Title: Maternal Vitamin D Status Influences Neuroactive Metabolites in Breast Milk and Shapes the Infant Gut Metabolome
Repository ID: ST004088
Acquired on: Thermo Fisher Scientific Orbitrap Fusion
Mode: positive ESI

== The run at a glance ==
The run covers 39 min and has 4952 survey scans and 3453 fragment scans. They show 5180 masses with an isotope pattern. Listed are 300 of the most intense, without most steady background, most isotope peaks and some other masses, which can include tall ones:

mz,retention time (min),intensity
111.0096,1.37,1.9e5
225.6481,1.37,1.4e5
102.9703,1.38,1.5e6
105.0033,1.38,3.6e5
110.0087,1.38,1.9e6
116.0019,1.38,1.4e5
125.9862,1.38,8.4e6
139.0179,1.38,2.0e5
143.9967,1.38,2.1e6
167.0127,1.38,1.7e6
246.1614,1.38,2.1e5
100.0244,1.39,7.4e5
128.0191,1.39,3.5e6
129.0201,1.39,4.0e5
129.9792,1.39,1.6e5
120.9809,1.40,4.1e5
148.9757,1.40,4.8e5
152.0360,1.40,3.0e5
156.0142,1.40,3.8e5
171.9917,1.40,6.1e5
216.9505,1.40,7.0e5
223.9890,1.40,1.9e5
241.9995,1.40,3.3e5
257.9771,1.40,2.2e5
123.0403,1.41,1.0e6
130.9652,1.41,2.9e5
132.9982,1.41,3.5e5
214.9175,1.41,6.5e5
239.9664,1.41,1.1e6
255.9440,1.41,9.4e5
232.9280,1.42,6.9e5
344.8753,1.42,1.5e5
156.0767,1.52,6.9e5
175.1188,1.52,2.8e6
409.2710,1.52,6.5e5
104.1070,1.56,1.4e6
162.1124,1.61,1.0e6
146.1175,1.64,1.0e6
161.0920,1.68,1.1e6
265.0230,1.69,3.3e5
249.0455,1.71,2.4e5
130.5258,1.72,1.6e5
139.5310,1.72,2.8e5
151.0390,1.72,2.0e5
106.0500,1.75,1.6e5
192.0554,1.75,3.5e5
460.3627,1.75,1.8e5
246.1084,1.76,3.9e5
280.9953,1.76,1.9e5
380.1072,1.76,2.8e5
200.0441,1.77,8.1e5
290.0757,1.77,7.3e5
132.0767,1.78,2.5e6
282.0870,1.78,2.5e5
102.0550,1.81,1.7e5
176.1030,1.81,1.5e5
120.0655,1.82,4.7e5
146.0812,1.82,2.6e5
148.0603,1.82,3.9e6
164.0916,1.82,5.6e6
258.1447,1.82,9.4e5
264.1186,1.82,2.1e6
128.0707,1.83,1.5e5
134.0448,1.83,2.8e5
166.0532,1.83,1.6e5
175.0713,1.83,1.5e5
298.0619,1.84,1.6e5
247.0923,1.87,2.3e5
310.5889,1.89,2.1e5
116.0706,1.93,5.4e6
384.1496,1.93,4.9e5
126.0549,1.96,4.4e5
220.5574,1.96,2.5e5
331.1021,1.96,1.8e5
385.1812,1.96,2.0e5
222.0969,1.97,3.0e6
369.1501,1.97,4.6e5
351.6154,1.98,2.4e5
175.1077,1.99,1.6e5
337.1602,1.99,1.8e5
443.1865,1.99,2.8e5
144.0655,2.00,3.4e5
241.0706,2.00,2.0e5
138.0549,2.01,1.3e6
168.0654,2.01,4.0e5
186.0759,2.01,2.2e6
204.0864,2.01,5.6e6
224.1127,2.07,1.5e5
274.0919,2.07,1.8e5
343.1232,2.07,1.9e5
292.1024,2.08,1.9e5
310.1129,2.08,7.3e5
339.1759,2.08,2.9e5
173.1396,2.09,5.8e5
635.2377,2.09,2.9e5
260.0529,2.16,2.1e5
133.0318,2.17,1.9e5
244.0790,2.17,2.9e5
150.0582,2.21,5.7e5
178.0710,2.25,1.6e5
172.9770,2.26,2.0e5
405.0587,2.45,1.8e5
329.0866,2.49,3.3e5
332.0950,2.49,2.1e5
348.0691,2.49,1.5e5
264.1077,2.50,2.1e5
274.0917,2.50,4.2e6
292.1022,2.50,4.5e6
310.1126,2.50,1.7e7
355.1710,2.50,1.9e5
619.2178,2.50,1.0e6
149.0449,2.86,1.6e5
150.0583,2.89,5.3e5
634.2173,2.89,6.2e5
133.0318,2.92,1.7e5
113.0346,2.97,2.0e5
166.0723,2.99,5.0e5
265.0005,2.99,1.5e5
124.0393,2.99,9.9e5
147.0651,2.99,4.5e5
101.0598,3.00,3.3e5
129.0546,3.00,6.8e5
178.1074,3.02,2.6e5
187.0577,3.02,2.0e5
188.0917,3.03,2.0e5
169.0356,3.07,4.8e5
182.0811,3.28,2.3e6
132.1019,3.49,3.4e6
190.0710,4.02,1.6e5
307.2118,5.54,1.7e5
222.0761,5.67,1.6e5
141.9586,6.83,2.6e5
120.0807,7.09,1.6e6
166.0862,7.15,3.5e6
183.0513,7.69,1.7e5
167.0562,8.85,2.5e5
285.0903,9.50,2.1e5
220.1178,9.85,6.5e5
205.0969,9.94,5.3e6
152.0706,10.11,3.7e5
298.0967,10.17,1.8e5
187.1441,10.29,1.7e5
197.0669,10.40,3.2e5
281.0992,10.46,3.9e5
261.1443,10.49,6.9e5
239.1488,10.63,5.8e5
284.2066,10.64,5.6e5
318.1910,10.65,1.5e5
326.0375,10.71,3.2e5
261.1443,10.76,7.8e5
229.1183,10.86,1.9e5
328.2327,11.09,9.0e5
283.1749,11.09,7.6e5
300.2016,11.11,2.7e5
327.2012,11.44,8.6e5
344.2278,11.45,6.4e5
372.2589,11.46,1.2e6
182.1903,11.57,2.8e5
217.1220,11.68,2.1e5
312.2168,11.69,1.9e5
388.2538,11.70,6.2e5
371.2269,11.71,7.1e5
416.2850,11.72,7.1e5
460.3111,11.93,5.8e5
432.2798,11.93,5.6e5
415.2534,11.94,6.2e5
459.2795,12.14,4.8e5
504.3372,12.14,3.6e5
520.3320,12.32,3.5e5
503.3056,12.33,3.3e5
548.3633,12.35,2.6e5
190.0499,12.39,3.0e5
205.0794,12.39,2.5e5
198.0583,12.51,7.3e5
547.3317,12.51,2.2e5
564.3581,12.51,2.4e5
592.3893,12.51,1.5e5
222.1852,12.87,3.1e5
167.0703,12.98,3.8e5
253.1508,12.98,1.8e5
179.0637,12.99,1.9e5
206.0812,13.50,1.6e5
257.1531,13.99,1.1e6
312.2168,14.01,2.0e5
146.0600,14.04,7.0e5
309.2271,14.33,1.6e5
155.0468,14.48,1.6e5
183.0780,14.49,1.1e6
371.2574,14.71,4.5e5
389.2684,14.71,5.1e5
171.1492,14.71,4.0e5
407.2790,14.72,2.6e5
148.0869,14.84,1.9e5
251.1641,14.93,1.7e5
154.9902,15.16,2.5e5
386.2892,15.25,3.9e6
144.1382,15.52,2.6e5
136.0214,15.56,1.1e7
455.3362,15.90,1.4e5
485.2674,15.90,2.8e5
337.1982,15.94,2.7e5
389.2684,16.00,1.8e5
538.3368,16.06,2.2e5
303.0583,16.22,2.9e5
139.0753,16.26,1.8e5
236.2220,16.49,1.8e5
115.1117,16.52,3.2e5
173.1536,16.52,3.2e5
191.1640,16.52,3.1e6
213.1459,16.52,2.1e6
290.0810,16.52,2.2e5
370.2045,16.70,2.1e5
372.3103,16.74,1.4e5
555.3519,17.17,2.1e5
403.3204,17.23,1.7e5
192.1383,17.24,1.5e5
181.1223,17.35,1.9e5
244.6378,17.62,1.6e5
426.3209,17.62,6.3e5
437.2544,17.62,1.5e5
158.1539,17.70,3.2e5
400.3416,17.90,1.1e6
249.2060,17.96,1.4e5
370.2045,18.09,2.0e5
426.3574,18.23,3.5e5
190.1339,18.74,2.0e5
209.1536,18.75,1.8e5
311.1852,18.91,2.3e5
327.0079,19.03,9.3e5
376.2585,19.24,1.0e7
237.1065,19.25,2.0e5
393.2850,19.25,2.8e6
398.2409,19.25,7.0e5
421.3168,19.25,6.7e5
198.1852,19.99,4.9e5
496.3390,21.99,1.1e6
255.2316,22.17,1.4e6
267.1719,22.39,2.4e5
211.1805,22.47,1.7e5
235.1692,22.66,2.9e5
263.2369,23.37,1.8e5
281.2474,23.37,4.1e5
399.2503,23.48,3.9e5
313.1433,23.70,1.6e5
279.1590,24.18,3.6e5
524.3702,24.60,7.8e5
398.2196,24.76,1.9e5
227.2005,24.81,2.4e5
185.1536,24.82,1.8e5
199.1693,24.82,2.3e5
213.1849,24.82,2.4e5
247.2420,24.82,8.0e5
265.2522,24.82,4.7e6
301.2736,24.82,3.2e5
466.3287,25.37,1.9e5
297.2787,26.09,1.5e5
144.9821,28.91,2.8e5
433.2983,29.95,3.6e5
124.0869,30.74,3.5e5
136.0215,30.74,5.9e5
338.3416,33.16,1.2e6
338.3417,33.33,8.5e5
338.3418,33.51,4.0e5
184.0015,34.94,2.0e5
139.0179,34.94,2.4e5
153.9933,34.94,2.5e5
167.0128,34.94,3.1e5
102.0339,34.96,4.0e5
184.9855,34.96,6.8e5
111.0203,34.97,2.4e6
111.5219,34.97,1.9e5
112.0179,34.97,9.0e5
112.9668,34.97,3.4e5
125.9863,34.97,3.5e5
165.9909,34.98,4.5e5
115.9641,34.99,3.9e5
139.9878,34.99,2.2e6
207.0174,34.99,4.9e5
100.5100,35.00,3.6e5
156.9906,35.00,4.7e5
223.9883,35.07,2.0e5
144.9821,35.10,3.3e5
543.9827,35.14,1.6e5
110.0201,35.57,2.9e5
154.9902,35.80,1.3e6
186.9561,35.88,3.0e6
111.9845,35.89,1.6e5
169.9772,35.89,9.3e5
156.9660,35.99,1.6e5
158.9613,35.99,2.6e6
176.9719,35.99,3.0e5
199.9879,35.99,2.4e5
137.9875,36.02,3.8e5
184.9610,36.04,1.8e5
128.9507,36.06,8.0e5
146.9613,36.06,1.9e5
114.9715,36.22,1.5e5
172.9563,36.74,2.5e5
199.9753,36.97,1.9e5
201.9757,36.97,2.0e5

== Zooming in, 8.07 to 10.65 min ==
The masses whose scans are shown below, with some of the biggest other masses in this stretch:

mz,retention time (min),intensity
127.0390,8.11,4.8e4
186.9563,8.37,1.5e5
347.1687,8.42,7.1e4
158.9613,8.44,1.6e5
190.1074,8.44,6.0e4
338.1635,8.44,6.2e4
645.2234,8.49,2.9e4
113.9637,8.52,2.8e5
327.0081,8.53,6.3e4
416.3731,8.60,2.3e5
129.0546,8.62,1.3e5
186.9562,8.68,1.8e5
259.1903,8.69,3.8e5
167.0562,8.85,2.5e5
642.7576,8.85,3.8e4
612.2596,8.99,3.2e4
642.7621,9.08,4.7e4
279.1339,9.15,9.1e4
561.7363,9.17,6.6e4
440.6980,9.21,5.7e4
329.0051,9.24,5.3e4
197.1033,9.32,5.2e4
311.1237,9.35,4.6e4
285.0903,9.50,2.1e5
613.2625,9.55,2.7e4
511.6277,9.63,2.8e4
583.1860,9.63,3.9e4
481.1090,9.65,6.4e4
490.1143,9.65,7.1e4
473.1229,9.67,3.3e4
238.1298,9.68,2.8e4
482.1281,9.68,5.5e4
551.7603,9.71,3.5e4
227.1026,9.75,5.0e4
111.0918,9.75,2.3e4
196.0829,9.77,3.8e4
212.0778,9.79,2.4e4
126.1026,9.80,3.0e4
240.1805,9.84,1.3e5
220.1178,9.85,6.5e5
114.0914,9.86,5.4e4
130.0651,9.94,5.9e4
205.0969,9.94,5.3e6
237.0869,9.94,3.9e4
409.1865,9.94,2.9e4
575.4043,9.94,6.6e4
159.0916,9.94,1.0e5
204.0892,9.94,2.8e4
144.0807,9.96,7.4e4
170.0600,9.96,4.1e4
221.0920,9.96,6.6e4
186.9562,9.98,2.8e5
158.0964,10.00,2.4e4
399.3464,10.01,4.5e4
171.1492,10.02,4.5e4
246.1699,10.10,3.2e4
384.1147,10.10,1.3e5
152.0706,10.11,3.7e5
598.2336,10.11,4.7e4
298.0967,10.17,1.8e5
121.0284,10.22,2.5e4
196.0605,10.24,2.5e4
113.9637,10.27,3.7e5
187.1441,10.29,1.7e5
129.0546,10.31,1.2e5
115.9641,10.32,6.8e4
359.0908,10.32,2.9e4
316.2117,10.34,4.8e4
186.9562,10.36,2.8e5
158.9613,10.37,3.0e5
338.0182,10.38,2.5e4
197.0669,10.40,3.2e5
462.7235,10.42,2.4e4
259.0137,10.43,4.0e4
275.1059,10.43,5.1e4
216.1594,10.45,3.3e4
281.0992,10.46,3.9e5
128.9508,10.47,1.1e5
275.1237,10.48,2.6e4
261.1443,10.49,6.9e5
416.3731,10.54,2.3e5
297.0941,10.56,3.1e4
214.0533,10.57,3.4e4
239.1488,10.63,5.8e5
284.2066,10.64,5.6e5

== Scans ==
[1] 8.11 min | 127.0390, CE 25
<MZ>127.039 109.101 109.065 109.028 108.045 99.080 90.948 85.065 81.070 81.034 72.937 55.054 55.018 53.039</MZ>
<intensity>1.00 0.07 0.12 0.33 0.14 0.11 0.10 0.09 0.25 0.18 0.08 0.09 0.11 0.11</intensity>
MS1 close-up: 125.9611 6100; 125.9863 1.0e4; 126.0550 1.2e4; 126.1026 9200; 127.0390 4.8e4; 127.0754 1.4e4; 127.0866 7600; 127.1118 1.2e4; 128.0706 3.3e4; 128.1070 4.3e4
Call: The ion is C6H7O3+.

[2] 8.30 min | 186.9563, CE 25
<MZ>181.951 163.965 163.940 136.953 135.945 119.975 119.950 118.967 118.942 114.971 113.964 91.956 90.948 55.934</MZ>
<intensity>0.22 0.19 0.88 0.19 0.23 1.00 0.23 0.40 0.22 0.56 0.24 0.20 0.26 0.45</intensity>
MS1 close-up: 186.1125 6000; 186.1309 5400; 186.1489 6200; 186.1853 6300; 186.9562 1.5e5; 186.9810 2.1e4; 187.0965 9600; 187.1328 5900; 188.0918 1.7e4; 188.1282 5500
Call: Reads as inorganic or metal-containing ion. Estimated probability 0.80.

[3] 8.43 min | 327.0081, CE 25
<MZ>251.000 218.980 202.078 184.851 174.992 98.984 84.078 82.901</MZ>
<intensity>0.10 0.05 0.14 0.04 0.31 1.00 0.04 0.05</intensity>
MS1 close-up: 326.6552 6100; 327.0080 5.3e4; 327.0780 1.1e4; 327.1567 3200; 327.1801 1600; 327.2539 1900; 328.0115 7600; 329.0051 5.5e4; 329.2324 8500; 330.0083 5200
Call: Tentative composition C9H19Cl3O4P+. Estimated probability 0.80.
Ranked candidates for C9H18Cl3O4P [M+H]+:
  Tris(2-chloropropyl) phosphate, CC(Cl)COP(=O)(OCC(C)Cl)OCC(C)Cl 0.22
  Tris(1-chloro-2-propyl)phosphate, CC(CCl)OP(=O)(OC(C)CCl)OC(C)CCl 0.17
  bis(1-chloropropan-2-yl) 2-chloropropyl phosphate, CC(Cl)COP(=O)(OC(C)CCl)OC(C)CCl 0.06
  1-chloropropan-2-yl bis(2-chloropropyl) phosphate, CC(Cl)COP(=O)(OCC(C)Cl)OC(C)CCl 0.04
  Tris(3-chloropropyl) phosphate, O=P(OCCCCl)(OCCCCl)OCCCCl 0.04
  none of these 0.47

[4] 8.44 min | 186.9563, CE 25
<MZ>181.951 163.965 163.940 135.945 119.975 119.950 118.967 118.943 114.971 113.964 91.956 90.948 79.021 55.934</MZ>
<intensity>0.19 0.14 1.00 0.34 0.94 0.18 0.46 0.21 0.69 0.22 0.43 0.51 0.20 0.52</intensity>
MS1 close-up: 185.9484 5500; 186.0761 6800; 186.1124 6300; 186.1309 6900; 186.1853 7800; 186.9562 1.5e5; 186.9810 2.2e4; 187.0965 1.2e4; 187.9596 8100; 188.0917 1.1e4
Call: Reads as inorganic or metal-containing ion. Estimated probability 0.80.

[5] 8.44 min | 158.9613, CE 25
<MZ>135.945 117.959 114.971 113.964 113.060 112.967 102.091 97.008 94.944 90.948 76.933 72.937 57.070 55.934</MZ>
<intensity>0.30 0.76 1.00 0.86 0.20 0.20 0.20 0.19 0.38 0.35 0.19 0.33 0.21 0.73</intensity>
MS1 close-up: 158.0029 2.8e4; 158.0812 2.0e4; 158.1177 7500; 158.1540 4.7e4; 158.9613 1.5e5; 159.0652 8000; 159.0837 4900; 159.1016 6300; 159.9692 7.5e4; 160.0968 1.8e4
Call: Reads as salt cluster ion. Estimated probability 0.80.

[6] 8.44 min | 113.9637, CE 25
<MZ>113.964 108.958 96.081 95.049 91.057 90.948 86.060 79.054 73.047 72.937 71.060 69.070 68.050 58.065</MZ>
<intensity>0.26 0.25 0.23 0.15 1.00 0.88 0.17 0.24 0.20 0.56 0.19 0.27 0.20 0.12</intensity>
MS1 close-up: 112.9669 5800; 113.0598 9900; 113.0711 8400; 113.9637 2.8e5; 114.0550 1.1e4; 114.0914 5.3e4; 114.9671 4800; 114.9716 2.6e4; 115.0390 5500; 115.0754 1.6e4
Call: No formula scored well. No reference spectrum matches.

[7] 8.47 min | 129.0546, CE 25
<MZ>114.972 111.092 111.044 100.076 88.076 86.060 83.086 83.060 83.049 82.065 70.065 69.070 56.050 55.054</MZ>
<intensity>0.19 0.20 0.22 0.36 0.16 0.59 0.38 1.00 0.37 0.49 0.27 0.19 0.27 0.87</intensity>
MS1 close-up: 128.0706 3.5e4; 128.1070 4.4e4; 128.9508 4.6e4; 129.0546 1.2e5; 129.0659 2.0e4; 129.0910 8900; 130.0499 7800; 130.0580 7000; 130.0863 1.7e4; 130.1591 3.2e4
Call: Precursor loses H2O to 111.044, CH2O2 to 83.049, C2H2O3 to 55.054. By mass alone: 111.044 C6H7O2+, 83.060 C4H7N2+, 83.049 C5H7O+, 69.070 C5H9+, 56.050 C3H6N+, 55.054 C4H7+. No formula scored well. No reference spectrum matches.

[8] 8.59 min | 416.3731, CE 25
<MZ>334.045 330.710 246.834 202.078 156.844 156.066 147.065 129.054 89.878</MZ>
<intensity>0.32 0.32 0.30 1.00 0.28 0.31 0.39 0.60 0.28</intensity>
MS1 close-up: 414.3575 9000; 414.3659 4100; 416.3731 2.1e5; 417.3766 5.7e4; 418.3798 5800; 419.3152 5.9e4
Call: Tentative composition C24H50NO4+.

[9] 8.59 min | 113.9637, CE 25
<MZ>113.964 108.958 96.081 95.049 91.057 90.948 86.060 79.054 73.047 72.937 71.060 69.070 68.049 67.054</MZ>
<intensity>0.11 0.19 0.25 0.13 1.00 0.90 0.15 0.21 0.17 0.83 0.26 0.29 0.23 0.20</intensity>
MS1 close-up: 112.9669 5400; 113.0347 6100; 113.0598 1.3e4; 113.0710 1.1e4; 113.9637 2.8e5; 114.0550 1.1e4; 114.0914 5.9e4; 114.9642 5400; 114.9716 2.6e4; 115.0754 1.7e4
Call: No formula scored well. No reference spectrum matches.

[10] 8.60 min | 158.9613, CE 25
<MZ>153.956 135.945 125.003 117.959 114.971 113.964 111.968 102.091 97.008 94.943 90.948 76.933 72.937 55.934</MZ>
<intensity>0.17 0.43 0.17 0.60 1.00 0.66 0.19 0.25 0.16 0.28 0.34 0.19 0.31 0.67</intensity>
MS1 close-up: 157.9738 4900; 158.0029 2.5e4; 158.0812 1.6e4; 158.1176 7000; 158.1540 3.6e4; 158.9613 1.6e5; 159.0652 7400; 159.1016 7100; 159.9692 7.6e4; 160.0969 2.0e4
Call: Reads as salt cluster ion. Estimated probability 0.80.

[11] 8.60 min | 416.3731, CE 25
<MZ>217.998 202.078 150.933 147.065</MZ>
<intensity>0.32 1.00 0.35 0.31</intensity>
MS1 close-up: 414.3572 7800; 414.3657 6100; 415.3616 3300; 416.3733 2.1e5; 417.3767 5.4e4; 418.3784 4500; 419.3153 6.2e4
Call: Tentative composition C24H50NO4+. A better scan would help confirm this.

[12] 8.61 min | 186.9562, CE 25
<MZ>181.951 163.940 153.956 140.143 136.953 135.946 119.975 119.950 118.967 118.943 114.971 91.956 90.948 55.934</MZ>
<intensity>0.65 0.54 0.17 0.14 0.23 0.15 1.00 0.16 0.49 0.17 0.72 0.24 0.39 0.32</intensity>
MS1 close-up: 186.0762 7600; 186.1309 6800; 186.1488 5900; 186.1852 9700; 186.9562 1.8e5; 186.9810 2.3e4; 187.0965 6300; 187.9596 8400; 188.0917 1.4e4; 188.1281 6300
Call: Reads as inorganic or metal-containing ion. Estimated probability 0.80.

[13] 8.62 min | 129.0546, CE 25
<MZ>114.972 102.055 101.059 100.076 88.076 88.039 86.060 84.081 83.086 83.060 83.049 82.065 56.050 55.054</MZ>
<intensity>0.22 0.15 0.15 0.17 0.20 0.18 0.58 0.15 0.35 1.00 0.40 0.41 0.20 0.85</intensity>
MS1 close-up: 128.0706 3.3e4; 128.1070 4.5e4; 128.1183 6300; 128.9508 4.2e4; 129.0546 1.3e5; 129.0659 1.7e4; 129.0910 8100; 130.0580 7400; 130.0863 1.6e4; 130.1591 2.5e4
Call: Precursor loses CO to 101.059, CH2O2 to 83.049, C2H2O3 to 55.054. By mass alone: 101.059 C5H9O2+, 88.039 C3H6NO2+, 83.060 C4H7N2+, 83.049 C5H7O+, 56.050 C3H6N+, 55.054 C4H7+. No formula scored well. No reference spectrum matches.

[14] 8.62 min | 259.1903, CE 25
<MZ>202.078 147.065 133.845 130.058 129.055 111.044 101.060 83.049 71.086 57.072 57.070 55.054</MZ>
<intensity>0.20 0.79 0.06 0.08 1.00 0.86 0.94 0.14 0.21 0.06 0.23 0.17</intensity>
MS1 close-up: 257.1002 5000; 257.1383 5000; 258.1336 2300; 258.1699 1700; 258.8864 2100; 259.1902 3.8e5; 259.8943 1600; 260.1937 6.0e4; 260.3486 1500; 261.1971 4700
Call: Likely Mono(2-ethylhexyl) adipate, CCCCC(CC)COC(=O)CCCCC(=O)O or a close isomer (C14H26O4, [M+H]+). Estimated probability 0.83. Likely class: Fatty Acyls.
Ranked candidates for C14H26O4 [M+H]+:
  Mono(2-ethylhexyl) adipate, CCCCC(CC)COC(=O)CCCCC(=O)O 0.20
  Diisobutyl adipate, CC(C)COC(=O)CCCCC(=O)OCC(C)C 0.04
  none of these 0.76
Peak assignments:
  147.065 C6H11O4+
  129.055 C6H9O3+
  111.044 C6H7O2+
  101.060 C5H9O2+
  83.049 C5H7O+
  71.086 C5H11+
  57.070 C4H9+
  55.054 C4H7+

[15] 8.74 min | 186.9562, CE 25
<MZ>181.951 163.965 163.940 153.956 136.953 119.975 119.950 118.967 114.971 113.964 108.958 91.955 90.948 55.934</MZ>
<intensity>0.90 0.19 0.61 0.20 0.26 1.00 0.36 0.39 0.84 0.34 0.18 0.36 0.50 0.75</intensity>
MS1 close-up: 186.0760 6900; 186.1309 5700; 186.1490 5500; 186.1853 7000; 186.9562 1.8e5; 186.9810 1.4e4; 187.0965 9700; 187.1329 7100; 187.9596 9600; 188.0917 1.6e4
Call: Reads as inorganic or metal-containing ion. Estimated probability 0.80.

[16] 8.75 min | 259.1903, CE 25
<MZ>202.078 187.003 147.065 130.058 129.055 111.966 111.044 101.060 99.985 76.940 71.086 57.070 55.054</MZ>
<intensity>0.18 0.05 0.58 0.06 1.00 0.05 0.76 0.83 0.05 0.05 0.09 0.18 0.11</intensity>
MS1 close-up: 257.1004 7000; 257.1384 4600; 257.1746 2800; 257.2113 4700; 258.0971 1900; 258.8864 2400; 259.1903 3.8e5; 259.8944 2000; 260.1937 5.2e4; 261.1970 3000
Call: Likely Mono(2-ethylhexyl) adipate, CCCCC(CC)COC(=O)CCCCC(=O)O or a close isomer (C14H26O4, [M+H]+). Estimated probability 0.82. Likely class: Fatty Acyls.
Ranked candidates for C14H26O4 [M+H]+:
  Mono(2-ethylhexyl) adipate, CCCCC(CC)COC(=O)CCCCC(=O)O 0.20
  Diisobutyl adipate, CC(C)COC(=O)CCCCC(=O)OCC(C)C 0.04
  none of these 0.76
Peak assignments:
  147.065 C6H11O4+
  129.055 C6H9O3+
  111.044 C6H7O2+
  101.060 C5H9O2+
  71.086 C5H11+
  57.070 C4H9+
  55.054 C4H7+

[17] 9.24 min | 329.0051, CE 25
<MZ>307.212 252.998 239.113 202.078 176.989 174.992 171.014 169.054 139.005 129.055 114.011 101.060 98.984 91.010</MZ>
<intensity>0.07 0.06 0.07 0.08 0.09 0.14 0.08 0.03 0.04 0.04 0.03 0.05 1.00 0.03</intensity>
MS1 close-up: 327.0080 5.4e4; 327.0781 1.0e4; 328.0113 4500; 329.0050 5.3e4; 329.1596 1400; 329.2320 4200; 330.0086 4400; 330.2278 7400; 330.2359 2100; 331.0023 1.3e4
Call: Tentative composition C9H19Cl3O4P+. What was isolated is the M+2 isotope of that ion. Estimated probability 0.75.

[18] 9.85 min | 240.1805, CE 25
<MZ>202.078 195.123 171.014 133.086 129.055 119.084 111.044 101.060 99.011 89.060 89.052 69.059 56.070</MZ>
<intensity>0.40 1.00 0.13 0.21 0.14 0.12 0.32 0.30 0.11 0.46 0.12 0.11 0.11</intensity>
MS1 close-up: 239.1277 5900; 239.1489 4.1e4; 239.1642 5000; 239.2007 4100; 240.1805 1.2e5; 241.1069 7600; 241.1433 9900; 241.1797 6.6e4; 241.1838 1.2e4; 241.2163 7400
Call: C10H26NO5+; most likely C10H22O5 as [M+NH4]+. No structure assigned. Estimated probability 0.91. Likely class: Organooxygen compounds. A better scan would help confirm this.
Ranked candidates for C10H22O5 [M+NH4]+:
  3,6,9,12-Tetraoxatetradecan-1-ol, CCOCCOCCOCCOCCO 0.46
  none of these 0.54
Peak assignments:
  195.123 C8H19O5+ (loss of C2H7N)
  129.055 C6H9O3+
  111.044 C6H7O2+
  101.060 C5H9O2+
  89.060 C4H9O2+

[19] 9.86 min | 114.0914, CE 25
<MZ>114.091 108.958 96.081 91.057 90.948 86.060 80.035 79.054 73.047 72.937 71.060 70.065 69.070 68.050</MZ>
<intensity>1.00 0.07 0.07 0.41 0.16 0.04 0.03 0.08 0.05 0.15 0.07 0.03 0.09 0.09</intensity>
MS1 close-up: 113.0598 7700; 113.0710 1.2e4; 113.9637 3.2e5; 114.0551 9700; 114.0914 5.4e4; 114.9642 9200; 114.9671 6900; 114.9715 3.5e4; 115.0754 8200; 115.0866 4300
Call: C6H12NO+; most likely C6H11NO as [M+H]+. No structure assigned. The spectrum may be mixed.

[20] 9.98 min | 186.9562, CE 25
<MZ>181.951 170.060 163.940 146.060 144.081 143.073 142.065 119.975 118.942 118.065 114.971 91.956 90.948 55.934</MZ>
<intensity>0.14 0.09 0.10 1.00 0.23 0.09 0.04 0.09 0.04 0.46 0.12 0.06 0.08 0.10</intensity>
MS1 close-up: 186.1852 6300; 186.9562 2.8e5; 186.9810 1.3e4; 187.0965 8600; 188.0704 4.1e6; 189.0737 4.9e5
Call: Reads as inorganic or metal-containing ion. A better scan would help confirm this. Estimated probability 0.78.

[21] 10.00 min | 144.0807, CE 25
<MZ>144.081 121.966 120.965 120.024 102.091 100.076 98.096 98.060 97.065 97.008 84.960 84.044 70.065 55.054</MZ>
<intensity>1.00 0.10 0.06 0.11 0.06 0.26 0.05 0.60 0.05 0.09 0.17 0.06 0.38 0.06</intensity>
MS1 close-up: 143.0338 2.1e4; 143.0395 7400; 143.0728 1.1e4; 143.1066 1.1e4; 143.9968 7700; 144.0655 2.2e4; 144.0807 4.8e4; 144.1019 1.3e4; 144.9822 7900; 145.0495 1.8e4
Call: The ion is C10H10N+. A better scan would help confirm this. The spectrum may be mixed.

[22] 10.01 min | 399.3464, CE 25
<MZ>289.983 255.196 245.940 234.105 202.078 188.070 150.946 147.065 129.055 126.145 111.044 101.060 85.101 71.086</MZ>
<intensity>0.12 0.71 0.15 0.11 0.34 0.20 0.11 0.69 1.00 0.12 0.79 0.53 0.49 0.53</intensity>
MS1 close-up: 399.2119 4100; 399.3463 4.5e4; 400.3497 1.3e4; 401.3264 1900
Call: C24H47O4+; most likely C24H46O4 as [M+H]+. No structure assigned. Estimated probability 0.97.
Ranked candidates for C24H46O4 [M+H]+:
  bis(7-methyloctyl) hexanedioate, CC(C)CCCCCCOC(=O)CCCCC(=O)OCCCCCCC(C)C 0.21
  bis(3,5,5-trimethylhexyl) hexanedioate, CC(CCOC(=O)CCCCC(=O)OCCC(C)CC(C)(C)C)CC(C)(C)C 0.05
  none of these 0.74
Peak assignments:
  255.196 C15H27O3+
  147.065 C6H11O4+
  129.055 C6H9O3+
  111.044 C6H7O2+
  101.060 C5H9O2+
  85.101 C6H13+
  71.086 C5H11+

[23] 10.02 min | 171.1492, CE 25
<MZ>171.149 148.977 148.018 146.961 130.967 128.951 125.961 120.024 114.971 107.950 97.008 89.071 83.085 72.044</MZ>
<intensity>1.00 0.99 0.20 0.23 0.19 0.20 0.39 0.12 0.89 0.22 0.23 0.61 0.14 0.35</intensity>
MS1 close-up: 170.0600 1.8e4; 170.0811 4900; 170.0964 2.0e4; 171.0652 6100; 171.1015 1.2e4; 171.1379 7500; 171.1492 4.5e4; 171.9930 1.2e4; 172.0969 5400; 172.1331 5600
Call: Tentative composition C9H19N2O+. A better scan would help confirm this. Some main peaks are unassigned, so the spectrum may be mixed.

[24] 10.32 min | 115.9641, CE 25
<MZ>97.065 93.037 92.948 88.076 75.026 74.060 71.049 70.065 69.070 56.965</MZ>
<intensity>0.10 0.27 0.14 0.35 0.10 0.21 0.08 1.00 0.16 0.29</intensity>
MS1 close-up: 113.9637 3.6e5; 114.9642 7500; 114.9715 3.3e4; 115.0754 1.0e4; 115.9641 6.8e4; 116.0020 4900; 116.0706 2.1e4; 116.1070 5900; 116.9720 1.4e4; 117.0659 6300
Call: No formula scored well. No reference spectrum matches.

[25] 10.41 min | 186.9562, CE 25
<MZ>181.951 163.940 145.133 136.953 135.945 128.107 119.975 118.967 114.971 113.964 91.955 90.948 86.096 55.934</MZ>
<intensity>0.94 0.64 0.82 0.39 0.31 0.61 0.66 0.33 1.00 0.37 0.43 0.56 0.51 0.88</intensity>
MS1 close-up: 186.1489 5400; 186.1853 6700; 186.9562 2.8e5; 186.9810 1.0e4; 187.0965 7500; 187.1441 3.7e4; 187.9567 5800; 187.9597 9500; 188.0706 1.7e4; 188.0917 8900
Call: Reads as inorganic or metal-containing ion. Estimated probability 0.80.

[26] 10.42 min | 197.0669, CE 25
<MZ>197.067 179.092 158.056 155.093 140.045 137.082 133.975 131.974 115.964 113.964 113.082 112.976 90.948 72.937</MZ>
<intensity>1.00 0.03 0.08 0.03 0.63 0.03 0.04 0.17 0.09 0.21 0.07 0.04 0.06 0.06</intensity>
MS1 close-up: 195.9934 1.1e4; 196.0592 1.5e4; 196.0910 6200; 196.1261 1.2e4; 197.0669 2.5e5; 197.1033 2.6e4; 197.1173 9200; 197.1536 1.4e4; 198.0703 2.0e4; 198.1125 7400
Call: [M+H]+ of C7H8N4O3; best candidate, uncertain: 1,7-dimethyluric acid, Cn1c(=O)[nH]c2[nH]c(=O)n(C)c2c1=O. Estimated probability 0.57. Likely class: Imidazopyrimidines.
Ranked candidates for C7H8N4O3 [M+H]+:
  1,7-dimethyluric acid, Cn1c(=O)[nH]c2[nH]c(=O)n(C)c2c1=O 0.57
  1,3-dimethyluric acid, Cn1c(=O)c2[nH]c(=O)[nH]c2n(C)c1=O 0.05
  1,9-dimethyluric acid, Cn1c(=O)[nH]c2c([nH]c(=O)n2C)c1=O 0.05
  3-hydroxy-1,8-dimethyl-7H-purine-2,6-dione, Cc1nc2c([nH]1)c(=O)n(C)c(=O)n2O 0.04
  none of these 0.29
Peak assignments:
  197.067 C7H9N4O3+ precursor
  158.056 C5H8N3O3+ (loss of C2HN)
  140.045 C5H6N3O2+ (loss of C2H3NO)
  113.082 C4H9N4+ (loss of C3O3)

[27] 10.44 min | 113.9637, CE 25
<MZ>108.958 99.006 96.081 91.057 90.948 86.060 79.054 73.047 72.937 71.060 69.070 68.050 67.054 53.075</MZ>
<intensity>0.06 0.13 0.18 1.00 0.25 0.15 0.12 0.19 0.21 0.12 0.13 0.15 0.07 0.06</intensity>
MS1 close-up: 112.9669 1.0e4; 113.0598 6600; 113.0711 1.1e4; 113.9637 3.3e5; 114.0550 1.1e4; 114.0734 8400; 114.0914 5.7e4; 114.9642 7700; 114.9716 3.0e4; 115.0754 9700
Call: No formula scored well. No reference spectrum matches.

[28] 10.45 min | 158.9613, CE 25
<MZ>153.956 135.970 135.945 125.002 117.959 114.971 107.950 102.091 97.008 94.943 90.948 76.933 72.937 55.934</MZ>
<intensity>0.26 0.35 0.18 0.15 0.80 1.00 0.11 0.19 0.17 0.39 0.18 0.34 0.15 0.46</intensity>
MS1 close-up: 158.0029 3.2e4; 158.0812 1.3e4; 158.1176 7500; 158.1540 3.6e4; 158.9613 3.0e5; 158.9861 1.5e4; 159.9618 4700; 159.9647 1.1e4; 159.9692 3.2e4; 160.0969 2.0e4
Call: Reads as salt cluster ion. Estimated probability 0.80.

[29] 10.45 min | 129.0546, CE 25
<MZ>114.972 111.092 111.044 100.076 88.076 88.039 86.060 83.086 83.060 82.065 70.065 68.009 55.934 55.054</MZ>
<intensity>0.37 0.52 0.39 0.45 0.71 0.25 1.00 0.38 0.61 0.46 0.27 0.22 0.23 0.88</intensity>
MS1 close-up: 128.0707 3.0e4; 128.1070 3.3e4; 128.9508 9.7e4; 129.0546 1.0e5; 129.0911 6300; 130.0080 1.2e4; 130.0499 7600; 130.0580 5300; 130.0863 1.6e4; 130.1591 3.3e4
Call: Precursor loses H2O to 111.044, C2H2O3 to 55.054. By mass alone: 111.044 C6H7O2+, 88.039 C3H6NO2+, 83.060 C4H7N2+, 55.054 C4H7+. No formula scored well. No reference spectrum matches. The spectrum may be mixed.

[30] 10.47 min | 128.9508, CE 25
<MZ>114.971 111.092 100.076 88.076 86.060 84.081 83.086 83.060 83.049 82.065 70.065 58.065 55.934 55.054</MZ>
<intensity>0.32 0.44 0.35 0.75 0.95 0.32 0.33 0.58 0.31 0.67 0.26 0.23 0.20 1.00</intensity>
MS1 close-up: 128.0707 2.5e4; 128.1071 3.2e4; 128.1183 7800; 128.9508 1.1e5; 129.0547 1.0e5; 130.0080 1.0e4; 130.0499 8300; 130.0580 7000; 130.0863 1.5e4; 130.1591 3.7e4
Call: No formula scored well. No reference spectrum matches. The spectrum may be mixed.

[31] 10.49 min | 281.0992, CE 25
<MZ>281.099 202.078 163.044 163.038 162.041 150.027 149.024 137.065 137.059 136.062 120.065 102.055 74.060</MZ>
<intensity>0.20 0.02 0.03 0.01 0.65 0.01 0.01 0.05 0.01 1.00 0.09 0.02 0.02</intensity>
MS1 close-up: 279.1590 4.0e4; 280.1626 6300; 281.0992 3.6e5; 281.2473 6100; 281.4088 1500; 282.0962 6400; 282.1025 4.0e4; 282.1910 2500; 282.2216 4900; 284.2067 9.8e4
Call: [M+H]+ of C10H12N6O4; best candidate, uncertain: 3-hydroxy-2-(7H-purin-6-ylcarbamoylamino)butanoic acid, CC(O)C(NC(=O)Nc1ncnc2nc[nH]c12)C(=O)O. Estimated probability 0.66.
Ranked candidates for C10H12N6O4 [M+H]+:
  3-hydroxy-2-(7H-purin-6-ylcarbamoylamino)butanoic acid, CC(O)C(NC(=O)Nc1ncnc2nc[nH]c12)C(=O)O 0.66
  none of these 0.34
Peak assignments:
  281.099 C10H13N6O4+ precursor
  162.041 C6H4N5O+
  136.062 C5H6N5+
  120.065 C4H10NO3+

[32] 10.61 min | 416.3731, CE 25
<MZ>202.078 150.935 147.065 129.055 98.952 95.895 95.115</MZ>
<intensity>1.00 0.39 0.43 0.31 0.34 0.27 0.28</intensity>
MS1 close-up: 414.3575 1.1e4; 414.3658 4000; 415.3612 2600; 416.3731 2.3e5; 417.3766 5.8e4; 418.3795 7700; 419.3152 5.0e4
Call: Tentative composition C24H50NO4+. A better scan would help confirm this.

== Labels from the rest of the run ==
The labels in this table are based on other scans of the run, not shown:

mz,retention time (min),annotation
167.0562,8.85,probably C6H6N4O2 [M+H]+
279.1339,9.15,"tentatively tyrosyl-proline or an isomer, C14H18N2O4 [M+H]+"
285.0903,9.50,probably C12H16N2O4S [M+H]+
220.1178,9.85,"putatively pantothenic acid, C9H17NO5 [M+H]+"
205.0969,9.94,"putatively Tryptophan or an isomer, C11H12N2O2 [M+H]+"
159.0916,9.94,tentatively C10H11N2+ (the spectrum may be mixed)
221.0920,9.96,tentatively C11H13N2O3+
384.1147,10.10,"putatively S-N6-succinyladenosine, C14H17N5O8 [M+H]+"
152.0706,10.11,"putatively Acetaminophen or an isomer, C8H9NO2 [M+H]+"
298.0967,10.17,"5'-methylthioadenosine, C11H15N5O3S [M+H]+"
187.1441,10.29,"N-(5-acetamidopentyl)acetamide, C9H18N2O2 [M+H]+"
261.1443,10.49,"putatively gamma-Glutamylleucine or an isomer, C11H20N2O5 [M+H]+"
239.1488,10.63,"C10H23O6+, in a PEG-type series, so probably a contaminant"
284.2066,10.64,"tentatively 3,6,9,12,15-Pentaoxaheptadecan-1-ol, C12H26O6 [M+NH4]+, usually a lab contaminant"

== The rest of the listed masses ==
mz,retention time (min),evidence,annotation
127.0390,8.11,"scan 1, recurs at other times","probably C6H7O3+ (perhaps background, or a peak's tail)"
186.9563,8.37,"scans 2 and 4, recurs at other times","probably an inorganic or metal-containing ion (perhaps background, or a peak's tail)"
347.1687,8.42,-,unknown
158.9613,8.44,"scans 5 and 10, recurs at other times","probably a salt cluster ion (perhaps background, or a peak's tail)"
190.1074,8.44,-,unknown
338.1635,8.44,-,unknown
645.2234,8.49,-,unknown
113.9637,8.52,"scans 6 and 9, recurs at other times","unknown (perhaps background, or a peak's tail)"
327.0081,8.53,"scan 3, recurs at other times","tentatively C9H19Cl3O4P+ (perhaps background, or a peak's tail)"
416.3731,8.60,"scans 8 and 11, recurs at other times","tentatively C24H50NO4+ (perhaps background, or a peak's tail)"
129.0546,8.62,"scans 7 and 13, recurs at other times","unknown (perhaps background, or a peak's tail)"
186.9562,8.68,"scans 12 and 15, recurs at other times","probably an inorganic or metal-containing ion (perhaps background, or a peak's tail)"
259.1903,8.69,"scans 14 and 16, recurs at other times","likely Mono(2-ethylhexyl) adipate or an isomer, C14H26O4 [M+H]+, usually a lab contaminant (perhaps background, or a peak's tail)"
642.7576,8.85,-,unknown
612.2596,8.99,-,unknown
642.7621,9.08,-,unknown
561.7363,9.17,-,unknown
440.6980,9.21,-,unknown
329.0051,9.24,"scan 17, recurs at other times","perhaps an isotope peak of C9H19Cl3O4P+ (perhaps background, or a peak's tail)"
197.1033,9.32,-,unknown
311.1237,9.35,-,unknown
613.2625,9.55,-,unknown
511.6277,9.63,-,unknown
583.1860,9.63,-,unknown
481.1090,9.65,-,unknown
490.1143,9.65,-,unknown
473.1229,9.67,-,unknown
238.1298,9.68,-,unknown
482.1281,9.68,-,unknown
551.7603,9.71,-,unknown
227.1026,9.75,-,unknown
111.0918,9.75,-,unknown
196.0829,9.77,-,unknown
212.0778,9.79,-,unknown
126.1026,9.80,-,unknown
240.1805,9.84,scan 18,"probably C10H22O5 [M+NH4]+, in a PEG-type series, so probably a contaminant"
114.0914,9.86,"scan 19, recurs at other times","probably C6H11NO [M+H]+ (the spectrum may be mixed) (perhaps background, or a peak's tail)"
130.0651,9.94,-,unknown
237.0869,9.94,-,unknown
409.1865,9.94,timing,probably [2M+H]+ of the molecule that gives 205.0969 (putatively Tryptophan or an isomer)
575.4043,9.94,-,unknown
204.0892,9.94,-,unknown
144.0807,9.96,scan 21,probably C10H10N+ (the spectrum may be mixed)
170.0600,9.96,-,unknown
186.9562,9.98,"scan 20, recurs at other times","probably an inorganic or metal-containing ion (perhaps background, or a peak's tail)"
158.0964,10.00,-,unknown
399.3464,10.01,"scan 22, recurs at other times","probably C24H46O4 [M+H]+ (perhaps background, or a peak's tail)"
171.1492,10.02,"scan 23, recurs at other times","tentatively C9H19N2O+ (the spectrum may be mixed) (perhaps background, or a peak's tail)"
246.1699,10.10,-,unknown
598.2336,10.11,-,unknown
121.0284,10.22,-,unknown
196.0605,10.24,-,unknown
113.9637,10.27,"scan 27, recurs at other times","unknown (perhaps background, or a peak's tail)"
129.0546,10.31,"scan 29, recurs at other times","unknown (perhaps background, or a peak's tail)"
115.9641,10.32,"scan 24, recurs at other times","unknown (perhaps background, or a peak's tail)"
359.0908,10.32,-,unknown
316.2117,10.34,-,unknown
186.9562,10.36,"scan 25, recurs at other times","probably an inorganic or metal-containing ion (perhaps background, or a peak's tail)"
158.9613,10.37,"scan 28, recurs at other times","probably a salt cluster ion (perhaps background, or a peak's tail)"
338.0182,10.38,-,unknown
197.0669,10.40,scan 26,"tentatively 1,7-dimethyluric acid, C7H8N4O3 [M+H]+"
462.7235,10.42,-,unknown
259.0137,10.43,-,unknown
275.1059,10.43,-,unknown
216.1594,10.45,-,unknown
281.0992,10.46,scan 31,"tentatively 3-hydroxy-2-(7H-purin-6-ylcarbamoylamino)butanoic acid, C10H12N6O4 [M+H]+"
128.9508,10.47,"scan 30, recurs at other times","unknown (perhaps background, or a peak's tail)"
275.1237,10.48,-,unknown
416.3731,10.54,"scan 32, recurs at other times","tentatively C24H50NO4+ (perhaps background, or a peak's tail)"
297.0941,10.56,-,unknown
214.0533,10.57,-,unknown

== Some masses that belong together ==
- At 9.94 min, 2 masses probably come from one molecule, putatively Tryptophan or an isomer (C11H12N2O2): 205.0969 [M+H]+ and 409.1865 [2M+H]+.